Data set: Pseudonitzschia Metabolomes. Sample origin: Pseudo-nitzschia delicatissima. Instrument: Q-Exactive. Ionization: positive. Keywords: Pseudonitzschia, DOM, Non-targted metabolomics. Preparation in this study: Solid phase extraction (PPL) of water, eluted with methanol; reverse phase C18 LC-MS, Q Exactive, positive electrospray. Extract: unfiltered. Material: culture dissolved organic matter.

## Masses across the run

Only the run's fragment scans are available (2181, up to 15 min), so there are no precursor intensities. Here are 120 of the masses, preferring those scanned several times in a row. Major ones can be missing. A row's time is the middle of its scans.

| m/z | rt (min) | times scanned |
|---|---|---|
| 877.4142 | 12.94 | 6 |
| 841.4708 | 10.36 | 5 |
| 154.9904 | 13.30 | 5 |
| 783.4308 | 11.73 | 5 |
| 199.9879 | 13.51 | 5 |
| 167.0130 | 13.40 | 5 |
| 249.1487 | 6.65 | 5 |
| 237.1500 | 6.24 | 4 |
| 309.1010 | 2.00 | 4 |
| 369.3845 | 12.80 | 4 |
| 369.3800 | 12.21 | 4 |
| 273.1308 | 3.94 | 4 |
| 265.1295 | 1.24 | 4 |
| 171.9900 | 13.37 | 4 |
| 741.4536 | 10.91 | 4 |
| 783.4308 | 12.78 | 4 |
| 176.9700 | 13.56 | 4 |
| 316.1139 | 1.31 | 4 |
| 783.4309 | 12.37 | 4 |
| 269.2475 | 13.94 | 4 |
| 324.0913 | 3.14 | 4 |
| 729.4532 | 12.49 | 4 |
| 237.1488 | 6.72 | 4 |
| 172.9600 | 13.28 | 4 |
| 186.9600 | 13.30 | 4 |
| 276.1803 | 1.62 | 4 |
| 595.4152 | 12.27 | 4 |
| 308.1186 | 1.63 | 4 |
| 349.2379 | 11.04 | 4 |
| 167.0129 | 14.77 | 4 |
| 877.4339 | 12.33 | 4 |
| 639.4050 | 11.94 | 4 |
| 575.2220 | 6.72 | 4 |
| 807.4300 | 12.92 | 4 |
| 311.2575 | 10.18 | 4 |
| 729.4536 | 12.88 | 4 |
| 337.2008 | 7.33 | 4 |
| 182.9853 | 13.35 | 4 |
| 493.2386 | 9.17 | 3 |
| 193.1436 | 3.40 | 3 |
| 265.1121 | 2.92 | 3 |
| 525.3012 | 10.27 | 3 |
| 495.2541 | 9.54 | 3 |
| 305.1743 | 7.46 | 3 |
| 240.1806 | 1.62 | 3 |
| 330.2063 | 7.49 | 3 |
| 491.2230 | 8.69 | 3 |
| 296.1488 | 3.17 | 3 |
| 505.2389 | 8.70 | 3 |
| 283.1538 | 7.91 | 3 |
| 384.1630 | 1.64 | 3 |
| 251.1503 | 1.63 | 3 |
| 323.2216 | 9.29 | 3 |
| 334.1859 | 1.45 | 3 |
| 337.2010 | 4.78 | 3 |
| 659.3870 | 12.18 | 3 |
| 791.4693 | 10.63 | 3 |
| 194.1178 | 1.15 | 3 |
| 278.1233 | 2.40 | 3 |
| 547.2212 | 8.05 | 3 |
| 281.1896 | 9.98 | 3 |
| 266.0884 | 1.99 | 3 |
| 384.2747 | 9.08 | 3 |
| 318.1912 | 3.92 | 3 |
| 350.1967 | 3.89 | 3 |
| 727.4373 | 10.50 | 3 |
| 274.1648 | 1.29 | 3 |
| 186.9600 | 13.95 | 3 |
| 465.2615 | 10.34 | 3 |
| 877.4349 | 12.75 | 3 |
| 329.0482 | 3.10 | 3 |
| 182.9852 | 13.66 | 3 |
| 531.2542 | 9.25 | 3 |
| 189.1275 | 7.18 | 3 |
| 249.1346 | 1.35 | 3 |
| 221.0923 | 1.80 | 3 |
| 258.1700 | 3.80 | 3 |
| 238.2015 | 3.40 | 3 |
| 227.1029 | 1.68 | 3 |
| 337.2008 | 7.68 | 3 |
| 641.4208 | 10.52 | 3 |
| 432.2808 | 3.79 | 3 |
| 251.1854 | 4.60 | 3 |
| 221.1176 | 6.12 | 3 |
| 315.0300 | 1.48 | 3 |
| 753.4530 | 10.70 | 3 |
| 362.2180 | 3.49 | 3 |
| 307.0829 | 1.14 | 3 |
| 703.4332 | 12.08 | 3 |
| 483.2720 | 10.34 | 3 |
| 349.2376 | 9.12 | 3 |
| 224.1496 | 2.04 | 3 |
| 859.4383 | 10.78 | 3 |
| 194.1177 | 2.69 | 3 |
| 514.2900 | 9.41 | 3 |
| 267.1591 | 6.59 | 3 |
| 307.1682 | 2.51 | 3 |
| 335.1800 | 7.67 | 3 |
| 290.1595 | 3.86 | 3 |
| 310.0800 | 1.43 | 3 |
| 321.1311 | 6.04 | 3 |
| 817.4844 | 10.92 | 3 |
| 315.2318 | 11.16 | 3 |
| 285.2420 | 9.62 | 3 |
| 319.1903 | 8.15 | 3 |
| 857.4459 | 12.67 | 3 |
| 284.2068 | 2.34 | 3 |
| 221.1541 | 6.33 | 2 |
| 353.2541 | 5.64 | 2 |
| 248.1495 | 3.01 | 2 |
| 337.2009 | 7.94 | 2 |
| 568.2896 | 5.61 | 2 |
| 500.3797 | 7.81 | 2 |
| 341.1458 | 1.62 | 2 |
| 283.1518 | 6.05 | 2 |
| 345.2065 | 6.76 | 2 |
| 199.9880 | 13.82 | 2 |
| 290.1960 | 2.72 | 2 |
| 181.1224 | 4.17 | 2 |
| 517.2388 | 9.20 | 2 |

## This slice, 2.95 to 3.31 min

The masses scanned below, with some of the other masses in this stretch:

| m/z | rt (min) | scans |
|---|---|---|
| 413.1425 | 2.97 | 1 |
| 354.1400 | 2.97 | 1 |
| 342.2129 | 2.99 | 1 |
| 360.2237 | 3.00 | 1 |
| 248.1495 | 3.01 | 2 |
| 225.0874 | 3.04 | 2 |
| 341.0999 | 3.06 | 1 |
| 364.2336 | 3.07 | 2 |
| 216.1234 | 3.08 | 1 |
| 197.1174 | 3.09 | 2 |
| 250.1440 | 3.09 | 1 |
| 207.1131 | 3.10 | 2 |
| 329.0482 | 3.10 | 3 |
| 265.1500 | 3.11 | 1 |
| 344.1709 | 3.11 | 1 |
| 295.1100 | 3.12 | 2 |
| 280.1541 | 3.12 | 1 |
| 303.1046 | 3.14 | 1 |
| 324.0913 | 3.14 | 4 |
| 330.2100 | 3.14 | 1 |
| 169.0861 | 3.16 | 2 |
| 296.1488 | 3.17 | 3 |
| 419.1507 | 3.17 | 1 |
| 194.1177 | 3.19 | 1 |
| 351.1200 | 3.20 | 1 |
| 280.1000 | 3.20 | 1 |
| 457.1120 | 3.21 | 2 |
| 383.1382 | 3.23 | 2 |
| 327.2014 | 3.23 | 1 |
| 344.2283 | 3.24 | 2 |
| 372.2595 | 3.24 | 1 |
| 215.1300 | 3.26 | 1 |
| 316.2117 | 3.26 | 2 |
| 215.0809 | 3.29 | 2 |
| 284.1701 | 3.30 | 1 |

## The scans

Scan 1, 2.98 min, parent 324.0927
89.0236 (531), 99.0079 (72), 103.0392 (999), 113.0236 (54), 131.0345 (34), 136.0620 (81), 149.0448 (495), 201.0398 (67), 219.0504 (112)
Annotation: Ion formula C11H18NO10+; adduct and structure open. Estimated probability 0.99.
Annotated peaks: 219.0504 = C8H11O7+; 201.0398 = C8H9O6+; 149.0448 = C5H9O5+; 113.0236 = C5H5O3+; 103.0392 = C4H7O3+; 99.0079 = C4H3O3+; 89.0236 = C3H5O3+

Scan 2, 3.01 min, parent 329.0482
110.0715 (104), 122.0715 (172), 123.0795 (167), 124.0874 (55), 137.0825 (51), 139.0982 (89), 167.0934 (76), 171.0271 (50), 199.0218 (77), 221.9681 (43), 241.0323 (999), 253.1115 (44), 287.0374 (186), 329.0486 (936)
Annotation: C11H14NaO10+; most likely C11H14O10 as [M+Na]+. No structure assigned. Estimated probability 0.90. Likely class: Carboxylic acids and derivatives. Another ion of the same compound would help confirm this.
Annotated peaks: 329.0486 = C11H14NaO10+ (precursor); 287.0374 = C9H12NaO9+ loss of C2H2O; 241.0323 = C8H10NaO7+ loss of C3H4O3; 199.0218 = C6H8NaO6+; 171.0271 = C5H8NaO5+

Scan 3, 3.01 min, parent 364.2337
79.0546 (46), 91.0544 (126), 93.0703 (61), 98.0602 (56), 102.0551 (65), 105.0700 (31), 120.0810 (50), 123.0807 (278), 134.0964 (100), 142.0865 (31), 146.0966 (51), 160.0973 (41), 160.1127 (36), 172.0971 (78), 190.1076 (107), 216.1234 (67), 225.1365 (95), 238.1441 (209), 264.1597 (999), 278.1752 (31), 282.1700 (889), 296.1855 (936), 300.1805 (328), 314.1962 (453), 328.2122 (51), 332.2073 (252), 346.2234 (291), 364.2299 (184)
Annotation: C17H34NO7+; most likely C17H33NO7 as [M+H]+. No structure assigned. Estimated probability 0.98.
Annotated peaks: 364.2299 = C17H34NO7+ (precursor); 346.2234 = C17H32NO6+ loss of H2O; 332.2073 = C16H30NO6+ loss of CH4O; 328.2122 = C17H30NO5+ loss of 2 H2O; 314.1962 = C16H28NO5+; 300.1805 = C15H26NO5+; 296.1855 = C16H26NO4+; 282.1700 = C15H24NO4+; 264.1597 = C15H22NO3+; 216.1234 = C10H18NO4+; 190.1076 = C8H16NO4+; 172.0971 = C8H14NO3+; 160.0973 = C7H14NO3+; 146.0966 = C10H12N+; 134.0964 = C9H12N+; 123.0807 = C8H11O+; 120.0810 = C8H10N+; 102.0551 = C4H8NO2+; 98.0602 = C5H8NO+; 93.0703 = C7H9+; 91.0544 = C7H7+; 79.0546 = C6H7+

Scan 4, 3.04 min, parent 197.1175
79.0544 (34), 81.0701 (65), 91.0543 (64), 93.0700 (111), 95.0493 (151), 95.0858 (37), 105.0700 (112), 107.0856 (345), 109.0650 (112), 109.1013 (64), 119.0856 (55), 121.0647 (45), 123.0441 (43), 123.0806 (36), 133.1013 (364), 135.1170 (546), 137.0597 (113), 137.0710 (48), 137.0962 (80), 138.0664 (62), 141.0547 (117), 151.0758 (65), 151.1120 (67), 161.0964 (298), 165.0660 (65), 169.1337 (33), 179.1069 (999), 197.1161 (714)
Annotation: C11H16O3, seen as [M+H]+. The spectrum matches Loliolide, CC1(C)CC(O)CC2(C)OC(=O)C=C12 (MSI level 2).
Annotated peaks: 197.1161 = C11H17O3+ (precursor); 179.1069 = C11H15O2+ loss of H2O; 161.0964 = C11H13O+ loss of 2 H2O; 151.1120 = C10H15O+ loss of CH2O2; 151.0758 = C9H11O2+ loss of C2H6O; 137.0962 = C9H13O+ loss of C2H4O2; 137.0597 = C8H9O2+ loss of C3H8O; 135.1170 = C10H15+ loss of CH2O3; 133.1013 = C10H13+ loss of CH2O2 + H2O; 123.0806 = C8H11O+ loss of C3H6O2; 123.0441 = C7H7O2+ loss of C4H10O; 121.0647 = C8H9O+ loss of C3H8O2; 119.0856 = C9H11+ loss of C2H6O3; 109.1013 = C8H13+ loss of C3H4O3; 109.0650 = C7H9O+ loss of C4H8O2; 107.0856 = C8H11+ loss of C3H6O3; 105.0700 = C8H9+ loss of C3H8O3; 95.0858 = C7H11+; 95.0493 = C6H7O+; 93.0700 = C7H9+; 91.0543 = C7H7+; 81.0701 = C6H9+; 79.0544 = C6H7+

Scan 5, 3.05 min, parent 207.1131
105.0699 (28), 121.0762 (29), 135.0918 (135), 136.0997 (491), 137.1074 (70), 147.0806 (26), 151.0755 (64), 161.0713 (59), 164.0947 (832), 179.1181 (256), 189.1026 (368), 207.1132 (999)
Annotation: Ion formula C11H15N2O2+; adduct and structure open. Estimated probability 0.98.
Annotated peaks: 207.1132 = C11H15N2O2+ (precursor); 189.1026 = C11H13N2O+ loss of H2O; 179.1181 = C10H15N2O+ loss of CO; 164.0947 = C9H12N2O+•; 161.0713 = C9H9N2O+ loss of C2H6O; 151.0755 = C9H11O2+ loss of C2H4N2; 137.1074 = C8H13N2+ loss of C3H2O2; 136.0997 = C8H12N2+•; 135.0918 = C8H11N2+ loss of C3H4O2

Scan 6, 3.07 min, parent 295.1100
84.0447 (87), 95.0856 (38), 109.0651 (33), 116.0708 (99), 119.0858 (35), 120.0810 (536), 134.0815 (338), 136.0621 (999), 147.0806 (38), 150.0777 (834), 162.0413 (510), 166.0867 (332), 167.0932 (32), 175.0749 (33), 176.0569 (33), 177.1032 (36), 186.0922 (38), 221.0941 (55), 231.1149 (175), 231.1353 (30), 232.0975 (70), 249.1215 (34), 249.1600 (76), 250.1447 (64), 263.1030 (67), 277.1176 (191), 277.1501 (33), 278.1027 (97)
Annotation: Small ions: 166.0867 C9H12NO2+, 162.0413 C6H4N5O+, 150.0777 C6H8N5+, 136.0621 C5H6N5+, 134.0815 C5H12NO3+, 120.0810 C8H10N+, 116.0708 C5H10NO2+, 84.0447 C4H6NO+. Commonly read as 136.0621 (protonated adenine), 120.0810 (phenylalanine immonium), though other structures fit. No confident formula. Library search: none.

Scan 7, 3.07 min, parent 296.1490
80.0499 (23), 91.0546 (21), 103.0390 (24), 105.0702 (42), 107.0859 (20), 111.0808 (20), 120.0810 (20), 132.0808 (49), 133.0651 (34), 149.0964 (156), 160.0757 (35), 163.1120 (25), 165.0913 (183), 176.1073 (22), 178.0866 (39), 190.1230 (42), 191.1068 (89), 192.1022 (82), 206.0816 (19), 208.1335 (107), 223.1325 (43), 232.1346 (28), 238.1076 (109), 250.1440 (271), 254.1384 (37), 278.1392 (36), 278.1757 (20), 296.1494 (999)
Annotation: C15H22NO5+; most likely C15H21NO5 as [M+H]+. No structure assigned. Estimated probability 0.89.
Annotated peaks: 296.1494 = C15H22NO5+ (precursor); 278.1392 = C15H20NO4+ loss of H2O; 254.1384 = C13H20NO4+ loss of C2H2O; 250.1440 = C14H20NO3+ loss of CH2O2; 238.1076 = C12H16NO4+ loss of C3H6O; 223.1325 = C13H19O3+ loss of C2H3NO2; 208.1335 = C12H18NO2+ loss of C3H4O3; 206.0816 = C11H12NO3+ loss of C4H10O2; 192.1022 = C11H14NO2+; 191.1068 = C12H15O2+; 190.1230 = C12H16NO+; 178.0866 = C10H12NO2+; 176.1073 = C11H14NO+; 165.0913 = C10H13O2+; 163.1120 = C11H15O+; 160.0757 = C10H10NO+; 149.0964 = C10H13O+; 133.0651 = C9H9O+; 132.0808 = C9H10N+; 120.0810 = C8H10N+; 111.0808 = C7H11O+; 107.0859 = C8H11+; 105.0702 = C8H9+; 103.0390 = C4H7O3+; 91.0546 = C7H7+; 80.0499 = C5H6N+

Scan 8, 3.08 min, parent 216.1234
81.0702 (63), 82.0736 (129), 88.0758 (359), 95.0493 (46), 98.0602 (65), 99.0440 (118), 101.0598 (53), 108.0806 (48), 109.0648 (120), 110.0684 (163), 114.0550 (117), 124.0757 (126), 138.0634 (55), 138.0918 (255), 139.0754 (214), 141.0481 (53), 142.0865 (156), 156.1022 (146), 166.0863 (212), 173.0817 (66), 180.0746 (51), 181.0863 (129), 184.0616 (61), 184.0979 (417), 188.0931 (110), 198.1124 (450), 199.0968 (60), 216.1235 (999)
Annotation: C10H18NO4+; most likely C10H17NO4 as [M+H]+. No structure assigned. Estimated probability 0.84.
Annotated peaks: 216.1235 = C10H18NO4+ (precursor); 199.0968 = C10H15O4+ loss of NH3; 198.1124 = C10H16NO3+ loss of H2O; 184.0979 = C9H14NO3+ loss of CH4O; 181.0863 = C10H13O3+ loss of H2O + NH3; 173.0817 = C8H13O4+ loss of C2H5N; 166.0863 = C9H12NO2+; 156.1022 = C8H14NO2+ loss of C2H4O2; 142.0865 = C7H12NO2+ loss of C3H6O2; 139.0754 = C8H11O2+ loss of C2H7NO2; 138.0918 = C8H12NO+ loss of C2H6O3; 124.0757 = C7H10NO+ loss of C3H8O3; 114.0550 = C5H8NO2+; 109.0648 = C7H9O+; 108.0806 = C7H10N+; 101.0598 = C5H9O2+; 99.0440 = C5H7O2+; 98.0602 = C5H8NO+; 95.0493 = C6H7O+; 88.0758 = C4H10NO+; 81.0702 = C6H9+

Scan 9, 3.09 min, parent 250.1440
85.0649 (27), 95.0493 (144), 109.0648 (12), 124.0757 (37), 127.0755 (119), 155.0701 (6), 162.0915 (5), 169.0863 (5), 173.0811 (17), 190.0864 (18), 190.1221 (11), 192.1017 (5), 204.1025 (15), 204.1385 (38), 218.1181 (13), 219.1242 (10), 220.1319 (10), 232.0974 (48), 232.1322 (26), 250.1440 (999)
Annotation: Ion formula C14H20NO3+; adduct and structure open. Estimated probability 0.99.
Annotated peaks: 250.1440 = C14H20NO3+ (precursor); 218.1181 = C13H16NO2+ loss of CH4O; 204.1385 = C13H18NO+ loss of CH2O2; 204.1025 = C12H14NO2+ loss of C2H6O; 190.1221 = C12H16NO+ loss of C2H4O2; 190.0864 = C11H12NO2+ loss of C3H8O; 155.0701 = C8H11O3+ loss of C6H9N; 127.0755 = C7H11O2+; 124.0757 = C7H10NO+; 109.0648 = C7H9O+; 95.0493 = C6H7O+; 85.0649 = C5H9O+

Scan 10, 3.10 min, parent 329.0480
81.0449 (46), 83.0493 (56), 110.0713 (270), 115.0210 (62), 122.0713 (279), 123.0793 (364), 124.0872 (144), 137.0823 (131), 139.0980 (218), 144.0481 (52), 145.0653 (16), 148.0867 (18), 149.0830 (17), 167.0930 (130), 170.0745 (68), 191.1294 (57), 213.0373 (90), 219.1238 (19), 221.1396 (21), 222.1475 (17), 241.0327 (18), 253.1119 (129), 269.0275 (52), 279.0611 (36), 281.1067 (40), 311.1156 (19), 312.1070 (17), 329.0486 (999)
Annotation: Ion formula probably C11H14NaO10+. Another ion of the same compound would help confirm this.

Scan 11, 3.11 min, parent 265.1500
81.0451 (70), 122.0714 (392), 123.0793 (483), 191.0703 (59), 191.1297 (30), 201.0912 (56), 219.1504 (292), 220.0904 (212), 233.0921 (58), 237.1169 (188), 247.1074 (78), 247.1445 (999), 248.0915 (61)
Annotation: Small ions: 122.0714 C6H8N3+, 81.0451 C4H5N2+. No confident formula. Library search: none.

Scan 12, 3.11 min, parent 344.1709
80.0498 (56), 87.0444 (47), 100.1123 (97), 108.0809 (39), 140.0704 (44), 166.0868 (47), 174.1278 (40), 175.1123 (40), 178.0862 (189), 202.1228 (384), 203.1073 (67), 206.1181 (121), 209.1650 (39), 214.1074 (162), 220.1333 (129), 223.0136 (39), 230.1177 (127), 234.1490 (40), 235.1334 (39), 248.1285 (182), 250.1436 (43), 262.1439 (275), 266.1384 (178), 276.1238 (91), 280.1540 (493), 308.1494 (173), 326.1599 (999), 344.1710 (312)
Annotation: Ion formula C16H26NO7+; adduct and structure open. Estimated probability 1.00.
Annotated peaks: 344.1710 = C16H26NO7+ (precursor); 326.1599 = C16H24NO6+ loss of H2O; 308.1494 = C16H22NO5+ loss of 2 H2O; 280.1540 = C15H22NO4+ loss of CH2O2 + H2O; 276.1238 = C15H18NO4+; 266.1384 = C14H20NO4+ loss of C2H6O3; 262.1439 = C15H20NO3+; 250.1436 = C14H20NO3+ loss of C2H6O4; 248.1285 = C14H18NO3+; 234.1490 = C14H20NO2+; 230.1177 = C14H16NO2+; 220.1333 = C13H18NO2+; 214.1074 = C10H16NO4+; 206.1181 = C12H16NO2+; 203.1073 = C13H15O2+; 202.1228 = C13H16NO+; 178.0862 = C10H12NO2+; 175.1123 = C12H15O+; 174.1278 = C12H16N+; 166.0868 = C9H12NO2+; 140.0704 = C7H10NO2+; 100.1123 = C6H14N+; 87.0444 = C4H7O2+; 80.0498 = C5H6N+

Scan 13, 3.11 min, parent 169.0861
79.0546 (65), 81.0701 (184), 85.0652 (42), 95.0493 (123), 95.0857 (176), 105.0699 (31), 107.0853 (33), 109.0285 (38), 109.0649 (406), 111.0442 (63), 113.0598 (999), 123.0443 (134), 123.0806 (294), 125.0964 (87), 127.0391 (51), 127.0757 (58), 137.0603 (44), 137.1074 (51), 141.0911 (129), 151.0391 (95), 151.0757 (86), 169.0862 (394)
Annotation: Ion formula C9H13O3+; adduct and structure open. Estimated probability 1.00.
Annotated peaks: 169.0862 = C9H13O3+ (precursor); 151.0757 = C9H11O2+ loss of H2O; 141.0911 = C8H13O2+ loss of CO; 137.0603 = C8H9O2+ loss of CH4O; 127.0757 = C7H11O2+ loss of C2H2O; 127.0391 = C6H7O3+ loss of C3H6; 125.0964 = C8H13O+ loss of CO2; 123.0806 = C8H11O+ loss of CH2O2; 123.0443 = C7H7O2+ loss of C2H6O; 113.0598 = C6H9O2+ loss of C3H4O; 111.0442 = C6H7O2+ loss of C3H6O; 109.0649 = C7H9O+ loss of C2H4O2; 95.0857 = C7H11+ loss of C2H2O3; 95.0493 = C6H7O+ loss of C3H6O2; 85.0652 = C5H9O+ loss of C4H4O2; 81.0701 = C6H9+ loss of C3H4O3; 79.0546 = C6H7+ loss of C3H6O3

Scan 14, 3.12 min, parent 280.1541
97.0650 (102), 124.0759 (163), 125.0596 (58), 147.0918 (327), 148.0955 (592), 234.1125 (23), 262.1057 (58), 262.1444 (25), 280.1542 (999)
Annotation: Ion formula C15H22NO4+; adduct and structure open. A better scan would help confirm this.

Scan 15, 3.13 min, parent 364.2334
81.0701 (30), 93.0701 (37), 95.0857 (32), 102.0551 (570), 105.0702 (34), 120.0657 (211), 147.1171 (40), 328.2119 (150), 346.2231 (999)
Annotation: Ion formula probably C17H34NO7+. Estimated probability 0.76.
Annotated peaks: 346.2231 = C17H32NO6+ loss of H2O; 328.2119 = C17H30NO5+ loss of 2 H2O; 147.1171 = C11H15+; 120.0657 = C4H10NO3+; 102.0551 = C4H8NO2+

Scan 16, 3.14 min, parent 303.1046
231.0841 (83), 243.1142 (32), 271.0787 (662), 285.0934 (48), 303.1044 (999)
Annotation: Mass differences fit CH4O to 271.0787. Formula candidates: C11H20NaO8+ 0.54. The first would be C11H20O8 as [M+Na]+. Assuming C11H20NaO8+: fragment formulas: 271.0787 C10H16NaO7+, 231.0841 C8H16NaO6+. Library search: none.

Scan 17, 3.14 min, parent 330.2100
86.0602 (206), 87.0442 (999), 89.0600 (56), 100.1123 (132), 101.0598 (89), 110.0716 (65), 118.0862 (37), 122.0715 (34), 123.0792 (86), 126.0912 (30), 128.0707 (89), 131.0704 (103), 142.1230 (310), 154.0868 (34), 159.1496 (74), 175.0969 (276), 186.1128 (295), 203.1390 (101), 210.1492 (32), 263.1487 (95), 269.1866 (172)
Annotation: Small ions: 159.1496 C8H19N2O+, 142.1230 C8H16NO+, 131.0704 C6H11O3+, 128.0707 C6H10NO2+, 110.0716 C5H8N3+, 101.0598 C5H9O2+, 100.1123 C6H14N+, 89.0600 C4H9O2+, 87.0442 C4H7O2+, 86.0602 C4H8NO+. Formula candidates: C17H32NO3S+ 0.43. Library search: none.

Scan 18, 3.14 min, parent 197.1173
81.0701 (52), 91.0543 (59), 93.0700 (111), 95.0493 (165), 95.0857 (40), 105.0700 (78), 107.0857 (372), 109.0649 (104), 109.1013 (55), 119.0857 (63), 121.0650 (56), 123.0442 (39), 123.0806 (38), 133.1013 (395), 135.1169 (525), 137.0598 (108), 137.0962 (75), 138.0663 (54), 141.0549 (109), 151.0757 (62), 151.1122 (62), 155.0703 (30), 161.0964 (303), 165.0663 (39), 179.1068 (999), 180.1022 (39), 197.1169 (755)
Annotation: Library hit: Loliolide; C11H16O3; [M+H]+; CC1(C)CC(O)CC2(C)OC(=O)C=C12. Regioisomers cannot be ruled out by MS2.
Annotated peaks: 197.1169 = C11H17O3+ (precursor); 179.1068 = C11H15O2+ loss of H2O; 161.0964 = C11H13O+ loss of 2 H2O; 151.1122 = C10H15O+ loss of CH2O2; 151.0757 = C9H11O2+ loss of C2H6O; 137.0962 = C9H13O+ loss of C2H4O2; 137.0598 = C8H9O2+ loss of C3H8O; 135.1169 = C10H15+ loss of CH2O3; 133.1013 = C10H13+ loss of CH2O2 + H2O; 123.0806 = C8H11O+ loss of C3H6O2; 123.0442 = C7H7O2+ loss of C4H10O; 121.0650 = C8H9O+ loss of C3H8O2; 119.0857 = C9H11+ loss of C2H6O3; 109.1013 = C8H13+ loss of C3H4O3; 109.0649 = C7H9O+ loss of C4H8O2; 107.0857 = C8H11+ loss of C3H6O3; 105.0700 = C8H9+ loss of C3H8O3; 95.0857 = C7H11+; 95.0493 = C6H7O+; 93.0700 = C7H9+; 91.0543 = C7H7+; 81.0701 = C6H9+

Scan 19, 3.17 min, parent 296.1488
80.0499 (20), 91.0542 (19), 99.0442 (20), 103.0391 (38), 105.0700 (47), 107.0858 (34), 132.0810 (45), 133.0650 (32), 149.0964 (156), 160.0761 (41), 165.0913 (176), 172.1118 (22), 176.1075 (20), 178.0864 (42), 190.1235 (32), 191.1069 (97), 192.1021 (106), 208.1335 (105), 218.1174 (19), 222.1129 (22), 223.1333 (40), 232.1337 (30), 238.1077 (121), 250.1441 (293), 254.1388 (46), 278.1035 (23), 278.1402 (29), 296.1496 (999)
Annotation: C15H22NO5+; most likely C15H21NO5 as [M+H]+. No structure assigned. Estimated probability 0.89.
Annotated peaks: 296.1496 = C15H22NO5+ (precursor); 254.1388 = C13H20NO4+ loss of C2H2O; 250.1441 = C14H20NO3+ loss of CH2O2; 238.1077 = C12H16NO4+ loss of C3H6O; 232.1337 = C14H18NO2+ loss of CH2O2 + H2O; 223.1333 = C13H19O3+ loss of C2H3NO2; 222.1129 = C12H16NO3+ loss of C3H6O2; 218.1174 = C13H16NO2+ loss of C2H6O3; 208.1335 = C12H18NO2+ loss of C3H4O3; 192.1021 = C11H14NO2+; 191.1069 = C12H15O2+; 190.1235 = C12H16NO+; 178.0864 = C10H12NO2+; 176.1075 = C11H14NO+; 172.1118 = C12H14N+; 165.0913 = C10H13O2+; 160.0761 = C10H10NO+; 149.0964 = C10H13O+; 133.0650 = C9H9O+; 132.0810 = C9H10N+; 107.0858 = C8H11+; 105.0700 = C8H9+; 103.0391 = C4H7O3+; 99.0442 = C5H7O2+; 91.0542 = C7H7+; 80.0499 = C5H6N+

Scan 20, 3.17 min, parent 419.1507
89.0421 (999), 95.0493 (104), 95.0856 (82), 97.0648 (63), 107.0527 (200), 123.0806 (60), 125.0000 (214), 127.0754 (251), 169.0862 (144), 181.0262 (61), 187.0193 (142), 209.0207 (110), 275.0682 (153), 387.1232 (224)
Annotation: Small ions: 169.0862 C9H13O3+, 127.0754 C7H11O2+, 123.0806 C8H11O+, 97.0648 C6H9O+, 95.0856 C7H11+, 95.0493 C6H7O+. No confident formula. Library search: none.

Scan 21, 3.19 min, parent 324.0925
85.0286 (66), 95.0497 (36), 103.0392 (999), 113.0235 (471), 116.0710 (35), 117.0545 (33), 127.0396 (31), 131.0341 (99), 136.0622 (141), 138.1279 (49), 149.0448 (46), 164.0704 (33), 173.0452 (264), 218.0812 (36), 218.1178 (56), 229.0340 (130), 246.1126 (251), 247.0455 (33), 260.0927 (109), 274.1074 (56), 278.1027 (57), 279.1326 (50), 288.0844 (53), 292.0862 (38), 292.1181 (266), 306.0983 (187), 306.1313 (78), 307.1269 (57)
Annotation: C11H18NO10+; most likely C11H14O10 as [M+NH4]+. No structure assigned. Estimated probability 0.95.
Annotated peaks: 229.0340 = C9H9O7+; 173.0452 = C7H9O5+; 149.0448 = C5H9O5+; 131.0341 = C5H7O4+; 113.0235 = C5H5O3+; 103.0392 = C4H7O3+; 85.0286 = C4H5O2+

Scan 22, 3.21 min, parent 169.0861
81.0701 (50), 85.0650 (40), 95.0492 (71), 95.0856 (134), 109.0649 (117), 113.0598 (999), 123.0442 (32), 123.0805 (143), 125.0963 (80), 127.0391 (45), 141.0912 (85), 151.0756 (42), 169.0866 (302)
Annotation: Ion formula C9H13O3+; adduct and structure open. Estimated probability 1.00.
Annotated peaks: 169.0866 = C9H13O3+ (precursor); 151.0756 = C9H11O2+ loss of H2O; 141.0912 = C8H13O2+ loss of CO; 127.0391 = C6H7O3+ loss of C3H6; 125.0963 = C8H13O+ loss of CO2; 123.0805 = C8H11O+ loss of CH2O2; 113.0598 = C6H9O2+ loss of C3H4O; 109.0649 = C7H9O+ loss of C2H4O2; 95.0856 = C7H11+ loss of C2H2O3; 95.0492 = C6H7O+ loss of C3H6O2; 81.0701 = C6H9+ loss of C3H4O3

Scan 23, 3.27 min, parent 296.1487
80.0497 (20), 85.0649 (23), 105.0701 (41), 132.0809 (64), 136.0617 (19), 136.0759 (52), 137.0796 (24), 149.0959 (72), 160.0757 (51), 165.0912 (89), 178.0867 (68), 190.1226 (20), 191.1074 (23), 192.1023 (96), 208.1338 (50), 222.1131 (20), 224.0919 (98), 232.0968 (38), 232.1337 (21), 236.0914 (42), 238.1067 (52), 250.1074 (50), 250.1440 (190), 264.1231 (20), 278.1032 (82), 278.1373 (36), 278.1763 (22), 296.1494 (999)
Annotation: C15H22NO5+; most likely C15H21NO5 as [M+H]+. No structure assigned. Estimated probability 0.86.
Annotated peaks: 296.1494 = C15H22NO5+ (precursor); 264.1231 = C14H18NO4+ loss of CH4O; 250.1440 = C14H20NO3+ loss of CH2O2; 250.1074 = C13H16NO4+ loss of C2H6O; 238.1067 = C12H16NO4+ loss of C3H6O; 236.0914 = C12H14NO4+ loss of C3H8O; 232.1337 = C14H18NO2+ loss of CH2O2 + H2O; 232.0968 = C13H14NO3+; 224.0919 = C11H14NO4+ loss of C4H8O; 222.1131 = C12H16NO3+ loss of C3H6O2; 208.1338 = C12H18NO2+ loss of C3H4O3; 192.1023 = C11H14NO2+; 191.1074 = C12H15O2+; 190.1226 = C12H16NO+; 178.0867 = C10H12NO2+; 165.0912 = C10H13O2+; 160.0757 = C10H10NO+; 149.0959 = C10H13O+; 136.0759 = C8H10NO+; 132.0809 = C9H10N+; 105.0701 = C8H9+; 85.0649 = C5H9O+; 80.0497 = C5H6N+

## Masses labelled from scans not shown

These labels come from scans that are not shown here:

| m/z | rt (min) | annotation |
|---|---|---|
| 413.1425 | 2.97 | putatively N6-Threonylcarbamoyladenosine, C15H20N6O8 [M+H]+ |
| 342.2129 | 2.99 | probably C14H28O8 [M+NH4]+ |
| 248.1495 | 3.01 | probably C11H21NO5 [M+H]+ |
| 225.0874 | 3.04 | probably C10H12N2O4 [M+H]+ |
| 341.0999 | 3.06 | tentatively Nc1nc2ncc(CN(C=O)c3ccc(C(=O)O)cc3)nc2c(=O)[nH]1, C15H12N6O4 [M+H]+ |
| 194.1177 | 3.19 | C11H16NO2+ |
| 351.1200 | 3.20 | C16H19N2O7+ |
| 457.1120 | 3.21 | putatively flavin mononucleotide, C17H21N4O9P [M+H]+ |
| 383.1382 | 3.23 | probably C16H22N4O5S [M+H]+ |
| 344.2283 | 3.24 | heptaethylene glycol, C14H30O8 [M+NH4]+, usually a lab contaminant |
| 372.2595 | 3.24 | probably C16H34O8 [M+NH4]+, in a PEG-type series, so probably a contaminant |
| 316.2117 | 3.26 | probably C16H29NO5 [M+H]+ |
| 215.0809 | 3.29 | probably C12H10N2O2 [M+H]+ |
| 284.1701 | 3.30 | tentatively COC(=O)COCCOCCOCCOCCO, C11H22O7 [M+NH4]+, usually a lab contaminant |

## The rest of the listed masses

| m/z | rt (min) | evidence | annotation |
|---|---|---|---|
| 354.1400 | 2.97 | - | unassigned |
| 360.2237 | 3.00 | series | probably a PEG-type polymer or detergent, in a series 44.026 Da apart in neutral mass |
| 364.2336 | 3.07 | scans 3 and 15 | probably C17H33NO7 [M+H]+ |
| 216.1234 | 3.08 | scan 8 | probably C10H17NO4 [M+H]+ |
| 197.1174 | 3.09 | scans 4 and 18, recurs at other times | putatively Loliolide, C11H16O3 [M+H]+ (perhaps background, or a peak's tail) |
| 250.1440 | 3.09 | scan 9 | C14H20NO3+ |
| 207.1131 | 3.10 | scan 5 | C11H15N2O2+ |
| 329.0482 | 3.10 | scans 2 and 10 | probably C11H14O10 [M+Na]+ |
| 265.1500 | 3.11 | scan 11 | unassigned |
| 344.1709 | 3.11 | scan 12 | C16H26NO7+ |
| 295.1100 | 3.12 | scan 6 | unassigned |
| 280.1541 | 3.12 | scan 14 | probably C15H22NO4+ |
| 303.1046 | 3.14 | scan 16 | unassigned |
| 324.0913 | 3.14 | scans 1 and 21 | probably C11H14O10 [M+NH4]+ |
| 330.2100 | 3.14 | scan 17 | unassigned |
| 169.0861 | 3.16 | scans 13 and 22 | C9H13O3+ |
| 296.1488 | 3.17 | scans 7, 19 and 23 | probably C15H21NO5 [M+H]+ |
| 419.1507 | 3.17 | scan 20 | unassigned |
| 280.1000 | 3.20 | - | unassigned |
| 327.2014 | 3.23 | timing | probably [M+H]+ of the molecule that gives 344.2283 (heptaethylene glycol), usually a lab contaminant |
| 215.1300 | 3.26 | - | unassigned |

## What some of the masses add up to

- At 3.24 min, 2 masses probably come from one molecule, heptaethylene glycol (C14H30O8), usually a lab contaminant: 344.2283 [M+NH4]+ and 327.2014 [M+H]+.